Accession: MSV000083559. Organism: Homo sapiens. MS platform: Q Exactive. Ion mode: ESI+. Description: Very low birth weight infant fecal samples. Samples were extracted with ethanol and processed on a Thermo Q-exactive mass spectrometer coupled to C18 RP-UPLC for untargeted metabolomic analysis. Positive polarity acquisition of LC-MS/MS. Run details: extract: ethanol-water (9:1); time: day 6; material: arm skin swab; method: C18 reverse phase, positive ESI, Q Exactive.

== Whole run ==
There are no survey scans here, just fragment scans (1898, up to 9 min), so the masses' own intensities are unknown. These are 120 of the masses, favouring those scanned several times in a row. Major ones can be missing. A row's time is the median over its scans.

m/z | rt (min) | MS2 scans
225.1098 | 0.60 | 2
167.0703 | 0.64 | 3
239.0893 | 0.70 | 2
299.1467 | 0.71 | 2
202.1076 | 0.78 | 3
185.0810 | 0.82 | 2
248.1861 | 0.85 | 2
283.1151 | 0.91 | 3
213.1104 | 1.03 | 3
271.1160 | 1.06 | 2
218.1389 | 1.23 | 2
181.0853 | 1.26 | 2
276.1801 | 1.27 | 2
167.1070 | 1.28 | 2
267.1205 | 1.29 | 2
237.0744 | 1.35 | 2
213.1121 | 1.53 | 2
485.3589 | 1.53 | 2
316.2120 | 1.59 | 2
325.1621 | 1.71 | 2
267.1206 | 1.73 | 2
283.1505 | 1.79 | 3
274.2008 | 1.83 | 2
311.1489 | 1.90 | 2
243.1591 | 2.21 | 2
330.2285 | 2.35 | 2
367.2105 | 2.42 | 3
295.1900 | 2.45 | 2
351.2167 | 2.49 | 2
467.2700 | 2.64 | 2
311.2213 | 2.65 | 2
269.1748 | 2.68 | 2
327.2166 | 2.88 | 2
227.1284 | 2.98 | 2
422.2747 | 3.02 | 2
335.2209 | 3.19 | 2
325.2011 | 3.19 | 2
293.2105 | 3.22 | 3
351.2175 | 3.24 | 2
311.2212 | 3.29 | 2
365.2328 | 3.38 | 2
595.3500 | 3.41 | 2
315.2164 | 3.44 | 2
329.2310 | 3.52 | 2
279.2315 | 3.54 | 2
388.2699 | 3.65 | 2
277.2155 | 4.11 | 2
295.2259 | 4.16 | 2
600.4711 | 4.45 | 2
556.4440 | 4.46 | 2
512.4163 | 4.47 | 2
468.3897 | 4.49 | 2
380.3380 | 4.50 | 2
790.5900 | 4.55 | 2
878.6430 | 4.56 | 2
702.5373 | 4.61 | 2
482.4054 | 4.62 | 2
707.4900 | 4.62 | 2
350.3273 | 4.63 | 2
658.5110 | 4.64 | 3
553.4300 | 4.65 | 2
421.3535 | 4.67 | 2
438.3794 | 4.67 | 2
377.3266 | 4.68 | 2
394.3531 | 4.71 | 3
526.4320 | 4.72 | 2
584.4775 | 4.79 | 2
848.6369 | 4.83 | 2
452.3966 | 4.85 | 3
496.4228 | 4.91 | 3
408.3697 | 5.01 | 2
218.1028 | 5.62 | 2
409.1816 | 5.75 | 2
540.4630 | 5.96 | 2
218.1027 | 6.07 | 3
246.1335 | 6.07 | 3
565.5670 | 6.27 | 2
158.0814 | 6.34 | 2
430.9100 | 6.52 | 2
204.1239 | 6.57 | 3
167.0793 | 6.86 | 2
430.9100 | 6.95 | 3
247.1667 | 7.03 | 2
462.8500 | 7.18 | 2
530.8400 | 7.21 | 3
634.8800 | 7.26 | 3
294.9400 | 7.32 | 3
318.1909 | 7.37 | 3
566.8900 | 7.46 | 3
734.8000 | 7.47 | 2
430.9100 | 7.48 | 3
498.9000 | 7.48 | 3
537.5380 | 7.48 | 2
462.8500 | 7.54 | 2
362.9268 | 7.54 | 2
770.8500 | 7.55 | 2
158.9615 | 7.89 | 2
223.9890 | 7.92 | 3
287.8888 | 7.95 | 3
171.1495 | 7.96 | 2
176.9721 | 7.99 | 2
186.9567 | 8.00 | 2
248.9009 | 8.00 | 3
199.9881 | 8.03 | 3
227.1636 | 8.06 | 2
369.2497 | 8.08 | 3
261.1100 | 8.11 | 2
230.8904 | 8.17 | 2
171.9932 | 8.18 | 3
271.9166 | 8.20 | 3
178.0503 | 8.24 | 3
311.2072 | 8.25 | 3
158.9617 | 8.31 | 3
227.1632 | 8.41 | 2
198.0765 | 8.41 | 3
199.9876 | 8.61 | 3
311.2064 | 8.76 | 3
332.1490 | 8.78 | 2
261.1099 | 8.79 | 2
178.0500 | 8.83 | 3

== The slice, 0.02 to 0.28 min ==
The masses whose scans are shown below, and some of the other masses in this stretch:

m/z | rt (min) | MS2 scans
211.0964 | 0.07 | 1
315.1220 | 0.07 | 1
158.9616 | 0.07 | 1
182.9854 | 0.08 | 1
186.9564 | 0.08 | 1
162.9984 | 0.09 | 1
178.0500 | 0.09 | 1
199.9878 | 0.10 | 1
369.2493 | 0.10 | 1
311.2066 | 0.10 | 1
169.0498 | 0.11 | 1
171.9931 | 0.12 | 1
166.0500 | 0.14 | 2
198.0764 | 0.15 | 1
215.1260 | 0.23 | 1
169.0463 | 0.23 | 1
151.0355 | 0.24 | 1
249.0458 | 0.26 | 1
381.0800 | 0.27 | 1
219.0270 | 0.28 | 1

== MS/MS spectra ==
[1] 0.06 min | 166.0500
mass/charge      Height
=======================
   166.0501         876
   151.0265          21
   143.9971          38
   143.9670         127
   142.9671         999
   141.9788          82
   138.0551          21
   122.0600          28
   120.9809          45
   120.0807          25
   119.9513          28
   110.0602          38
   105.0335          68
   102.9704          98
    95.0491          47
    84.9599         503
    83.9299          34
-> Tentative composition C8H8NO3+. Some main peaks are unassigned, so the spectrum may be mixed.

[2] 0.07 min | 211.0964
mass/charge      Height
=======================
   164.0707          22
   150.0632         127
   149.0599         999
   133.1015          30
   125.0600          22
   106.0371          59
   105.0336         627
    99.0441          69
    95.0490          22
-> [M+H]+ of C11H14O4; a weak lead is 2-(2-Hydroxyethoxy)ethyl benzoate, O=C(OCCOCCO)c1ccccc1 or something close to it. Estimated probability 0.52. Likely class: Benzene and substituted derivatives.
Possible structures for C11H14O4 [M+H]+ (probability):
- 2-(2-Hydroxyethoxy)ethyl benzoate, O=C(OCCOCCO)c1ccccc1 0.44
- other 0.56
Annotated peaks:
- m/z 99.0441 C5H7O2+
- m/z 105.0336 C7H5O+
- m/z 149.0599 C9H9O2+ (C2H6O2 lost)

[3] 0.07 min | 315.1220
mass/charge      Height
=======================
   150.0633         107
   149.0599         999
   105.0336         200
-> [M+H]+ of C18H18O5, probably Diethylene glycol dibenzoate, O=C(OCCOCCOC(=O)c1ccccc1)c1ccccc1. Estimated probability 0.84.
Possible structures for C18H18O5 [M+H]+ (probability):
- Diethylene glycol dibenzoate, O=C(OCCOCCOC(=O)c1ccccc1)c1ccccc1 0.84
- other 0.16
Annotated peaks:
- m/z 105.0336 C7H5O+ benzoyl
- m/z 149.0599 C9H9O2+ (piece *CCOC(=O)c1ccccc1)

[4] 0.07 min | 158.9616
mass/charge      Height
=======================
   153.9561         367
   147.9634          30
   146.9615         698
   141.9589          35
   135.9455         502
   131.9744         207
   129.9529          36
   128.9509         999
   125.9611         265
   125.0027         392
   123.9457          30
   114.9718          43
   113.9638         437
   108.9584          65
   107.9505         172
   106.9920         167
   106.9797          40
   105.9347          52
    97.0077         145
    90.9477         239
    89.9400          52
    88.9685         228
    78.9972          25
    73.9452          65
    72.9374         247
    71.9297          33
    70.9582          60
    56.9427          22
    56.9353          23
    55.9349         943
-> Reads as salt cluster ion. Estimated probability 0.80.

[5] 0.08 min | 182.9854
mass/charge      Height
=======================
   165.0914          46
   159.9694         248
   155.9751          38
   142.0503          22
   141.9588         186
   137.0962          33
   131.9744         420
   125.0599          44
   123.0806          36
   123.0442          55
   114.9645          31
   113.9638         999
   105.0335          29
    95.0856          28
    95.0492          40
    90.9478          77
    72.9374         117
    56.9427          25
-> Reads as inorganic or metal-containing ion. Estimated probability 0.80.

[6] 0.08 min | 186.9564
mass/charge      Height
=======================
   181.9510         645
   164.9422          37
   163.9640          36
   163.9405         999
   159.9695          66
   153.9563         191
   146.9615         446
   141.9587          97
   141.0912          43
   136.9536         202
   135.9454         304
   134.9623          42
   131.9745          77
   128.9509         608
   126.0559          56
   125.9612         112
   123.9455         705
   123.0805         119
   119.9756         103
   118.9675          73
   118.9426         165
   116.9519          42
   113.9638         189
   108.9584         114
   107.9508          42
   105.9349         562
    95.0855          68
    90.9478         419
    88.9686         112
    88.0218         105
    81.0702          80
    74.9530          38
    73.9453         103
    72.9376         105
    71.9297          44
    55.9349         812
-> Reads as inorganic or metal-containing ion. Estimated probability 0.80.

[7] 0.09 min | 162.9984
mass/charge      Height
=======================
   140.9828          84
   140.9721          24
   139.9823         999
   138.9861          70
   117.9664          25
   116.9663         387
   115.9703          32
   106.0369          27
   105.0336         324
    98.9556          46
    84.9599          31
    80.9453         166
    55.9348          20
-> Reads as inorganic or metal-containing ion. Estimated probability 0.80.

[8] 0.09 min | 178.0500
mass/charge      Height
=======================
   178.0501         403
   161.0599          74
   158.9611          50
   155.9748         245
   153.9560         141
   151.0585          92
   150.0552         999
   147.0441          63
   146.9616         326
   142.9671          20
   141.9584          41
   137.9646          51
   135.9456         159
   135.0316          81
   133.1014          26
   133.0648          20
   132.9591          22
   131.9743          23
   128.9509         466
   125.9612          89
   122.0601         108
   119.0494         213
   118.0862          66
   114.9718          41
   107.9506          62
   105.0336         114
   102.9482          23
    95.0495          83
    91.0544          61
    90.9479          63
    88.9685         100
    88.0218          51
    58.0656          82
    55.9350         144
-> Tentative composition C9H8NO3+.

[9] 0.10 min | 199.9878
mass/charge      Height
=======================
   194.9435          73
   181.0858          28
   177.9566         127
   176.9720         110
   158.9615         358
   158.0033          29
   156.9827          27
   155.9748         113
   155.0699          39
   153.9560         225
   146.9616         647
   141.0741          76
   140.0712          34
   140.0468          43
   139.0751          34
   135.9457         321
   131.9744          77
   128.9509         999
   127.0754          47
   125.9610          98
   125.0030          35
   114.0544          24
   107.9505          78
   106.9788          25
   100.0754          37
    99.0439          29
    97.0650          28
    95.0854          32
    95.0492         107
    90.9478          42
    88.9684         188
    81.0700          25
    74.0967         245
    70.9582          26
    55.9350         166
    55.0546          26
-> Reads as inorganic or metal-containing ion. Estimated probability 0.80.

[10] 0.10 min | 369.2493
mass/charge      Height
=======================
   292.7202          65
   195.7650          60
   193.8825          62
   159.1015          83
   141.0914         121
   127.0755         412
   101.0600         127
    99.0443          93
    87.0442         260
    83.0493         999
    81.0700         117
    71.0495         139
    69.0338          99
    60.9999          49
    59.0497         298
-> Tentative composition C17H37O8+. Estimated probability 0.58.
Possible structures for C17H36O8 [M+H]+ (probability):
- OCCCOCC(COCCCO)(COCCCO)COCCCO 0.13
- pentaerythritol propoxylate (5/4 PO/OH), CC(O)COCC(COCC(C)O)(COCC(C)O)COCC(C)O 0.13
- other 0.74
Annotated peaks:
- m/z 59.0497 C3H7O+
- m/z 69.0338 C4H5O+
- m/z 71.0495 C4H7O+
- m/z 81.0700 C6H9+
- m/z 83.0493 C5H7O+
- m/z 87.0442 C4H7O2+
- m/z 99.0443 C5H7O2+
- m/z 101.0600 C5H9O2+
- m/z 127.0755 C7H11O2+
- m/z 141.0914 C8H13O2+
- m/z 159.1015 C8H15O3+

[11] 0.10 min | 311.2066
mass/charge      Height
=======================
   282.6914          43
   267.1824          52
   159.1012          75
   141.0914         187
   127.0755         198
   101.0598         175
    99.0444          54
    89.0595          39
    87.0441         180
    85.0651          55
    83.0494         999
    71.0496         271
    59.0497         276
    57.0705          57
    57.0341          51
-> Tentative composition C14H31O7+. Estimated probability 0.64.
Possible structures for C14H30O7 [M+H]+ (probability):
- CC(O)COCC(CO)(COCC(C)O)COCC(C)O 0.15
- other 0.85
Annotated peaks:
- m/z 57.0341 C3H5O+
- m/z 57.0705 C4H9+
- m/z 59.0497 C3H7O+
- m/z 71.0496 C4H7O+
- m/z 83.0494 C5H7O+
- m/z 85.0651 C5H9O+
- m/z 87.0441 C4H7O2+
- m/z 99.0444 C5H7O2+
- m/z 101.0598 C5H9O2+
- m/z 127.0755 C7H11O2+
- m/z 141.0914 C8H13O2+
- m/z 159.1012 C8H15O3+

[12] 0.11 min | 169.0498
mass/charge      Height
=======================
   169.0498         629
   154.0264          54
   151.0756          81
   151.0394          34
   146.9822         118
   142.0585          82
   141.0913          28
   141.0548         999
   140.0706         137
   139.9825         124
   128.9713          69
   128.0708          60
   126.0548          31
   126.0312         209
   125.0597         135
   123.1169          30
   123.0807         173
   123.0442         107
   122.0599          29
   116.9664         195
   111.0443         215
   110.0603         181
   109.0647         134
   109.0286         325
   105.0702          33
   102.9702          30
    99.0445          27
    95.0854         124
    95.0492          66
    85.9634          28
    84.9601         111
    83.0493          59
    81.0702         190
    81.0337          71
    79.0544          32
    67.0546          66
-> Likely formula C8H8O4 ([M+H]+, ion C8H9O4+). Estimated probability 0.83.
Annotated peaks:
- m/z 67.0546 C5H7+
- m/z 81.0337 C5H5O+ (C3H4O3 lost)
- m/z 81.0702 C6H9+ (C2O4 lost)
- m/z 83.0493 C5H7O+ (C3H2O3 lost)
- m/z 95.0492 C6H7O+ (C2H2O3 lost)
- m/z 109.0286 C6H5O2+ (C2H4O2 lost)
- m/z 111.0443 C6H7O2+ (C2H2O2 lost)
- m/z 123.0442 C7H7O2+ (CH2O2 lost)
- m/z 125.0597 C7H9O2+ (CO2 lost)
- m/z 126.0312 C6H6O3+•
- m/z 141.0548 C7H9O3+ (CO lost)
- m/z 169.0498 C8H9O4+ precursor

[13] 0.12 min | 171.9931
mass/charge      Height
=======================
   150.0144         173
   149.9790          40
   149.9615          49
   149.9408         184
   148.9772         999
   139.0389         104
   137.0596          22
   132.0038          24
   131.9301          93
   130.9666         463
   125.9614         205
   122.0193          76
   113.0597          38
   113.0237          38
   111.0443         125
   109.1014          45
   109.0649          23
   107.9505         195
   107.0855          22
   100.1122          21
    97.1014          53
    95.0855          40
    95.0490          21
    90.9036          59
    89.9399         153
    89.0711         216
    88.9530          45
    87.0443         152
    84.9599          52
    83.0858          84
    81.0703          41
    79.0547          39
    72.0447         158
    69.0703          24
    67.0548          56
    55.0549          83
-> Reads as inorganic or metal-containing ion. Estimated probability 0.80.

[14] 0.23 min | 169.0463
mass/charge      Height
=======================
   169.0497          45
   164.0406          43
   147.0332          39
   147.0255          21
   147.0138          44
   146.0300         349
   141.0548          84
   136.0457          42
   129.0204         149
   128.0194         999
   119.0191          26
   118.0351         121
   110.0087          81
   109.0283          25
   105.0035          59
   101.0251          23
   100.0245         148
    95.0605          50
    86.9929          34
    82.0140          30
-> Reads as magnesium adduct ion (MgC5H9N2O3+). A better scan would help confirm this. Estimated probability 0.91.

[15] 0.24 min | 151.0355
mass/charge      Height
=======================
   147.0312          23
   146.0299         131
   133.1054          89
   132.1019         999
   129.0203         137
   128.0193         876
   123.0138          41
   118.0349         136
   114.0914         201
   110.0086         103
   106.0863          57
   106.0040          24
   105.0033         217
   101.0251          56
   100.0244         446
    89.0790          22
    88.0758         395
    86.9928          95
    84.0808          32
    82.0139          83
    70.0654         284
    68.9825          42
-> Reads as magnesium adduct ion (MgC5H7N2O2+). A better scan would help confirm this. Estimated probability 0.77.

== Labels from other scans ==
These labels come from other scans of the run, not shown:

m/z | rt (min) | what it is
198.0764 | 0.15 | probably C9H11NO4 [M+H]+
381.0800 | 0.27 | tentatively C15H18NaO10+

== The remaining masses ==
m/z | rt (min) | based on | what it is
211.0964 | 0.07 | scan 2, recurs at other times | tentatively 2-(2-Hydroxyethoxy)ethyl benzoate or an isomer, C11H14O4 [M+H]+, usually a lab contaminant (perhaps background, or a peak's tail)
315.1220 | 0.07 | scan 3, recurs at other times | likely Diethylene glycol dibenzoate, C18H18O5 [M+H]+, usually a lab contaminant (perhaps background, or a peak's tail)
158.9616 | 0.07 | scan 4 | probably a salt cluster ion
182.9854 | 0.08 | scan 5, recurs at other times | probably an inorganic or metal-containing ion (perhaps background, or a peak's tail)
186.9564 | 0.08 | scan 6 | probably an inorganic or metal-containing ion
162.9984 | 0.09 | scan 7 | probably an inorganic or metal-containing ion
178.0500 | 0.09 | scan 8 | tentatively C9H8NO3+
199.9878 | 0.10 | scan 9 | probably an inorganic or metal-containing ion
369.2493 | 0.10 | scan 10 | tentatively C17H37O8+
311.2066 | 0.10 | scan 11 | tentatively C14H31O7+
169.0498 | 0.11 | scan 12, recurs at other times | probably C8H8O4 [M+H]+ (perhaps background, or a peak's tail)
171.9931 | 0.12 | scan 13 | probably an inorganic or metal-containing ion
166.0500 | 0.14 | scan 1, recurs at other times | tentatively C8H8NO3+ (the spectrum may be mixed) (perhaps background, or a peak's tail)
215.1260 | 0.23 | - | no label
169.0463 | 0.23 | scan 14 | probably a magnesium adduct ion
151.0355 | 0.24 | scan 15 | probably a magnesium adduct ion
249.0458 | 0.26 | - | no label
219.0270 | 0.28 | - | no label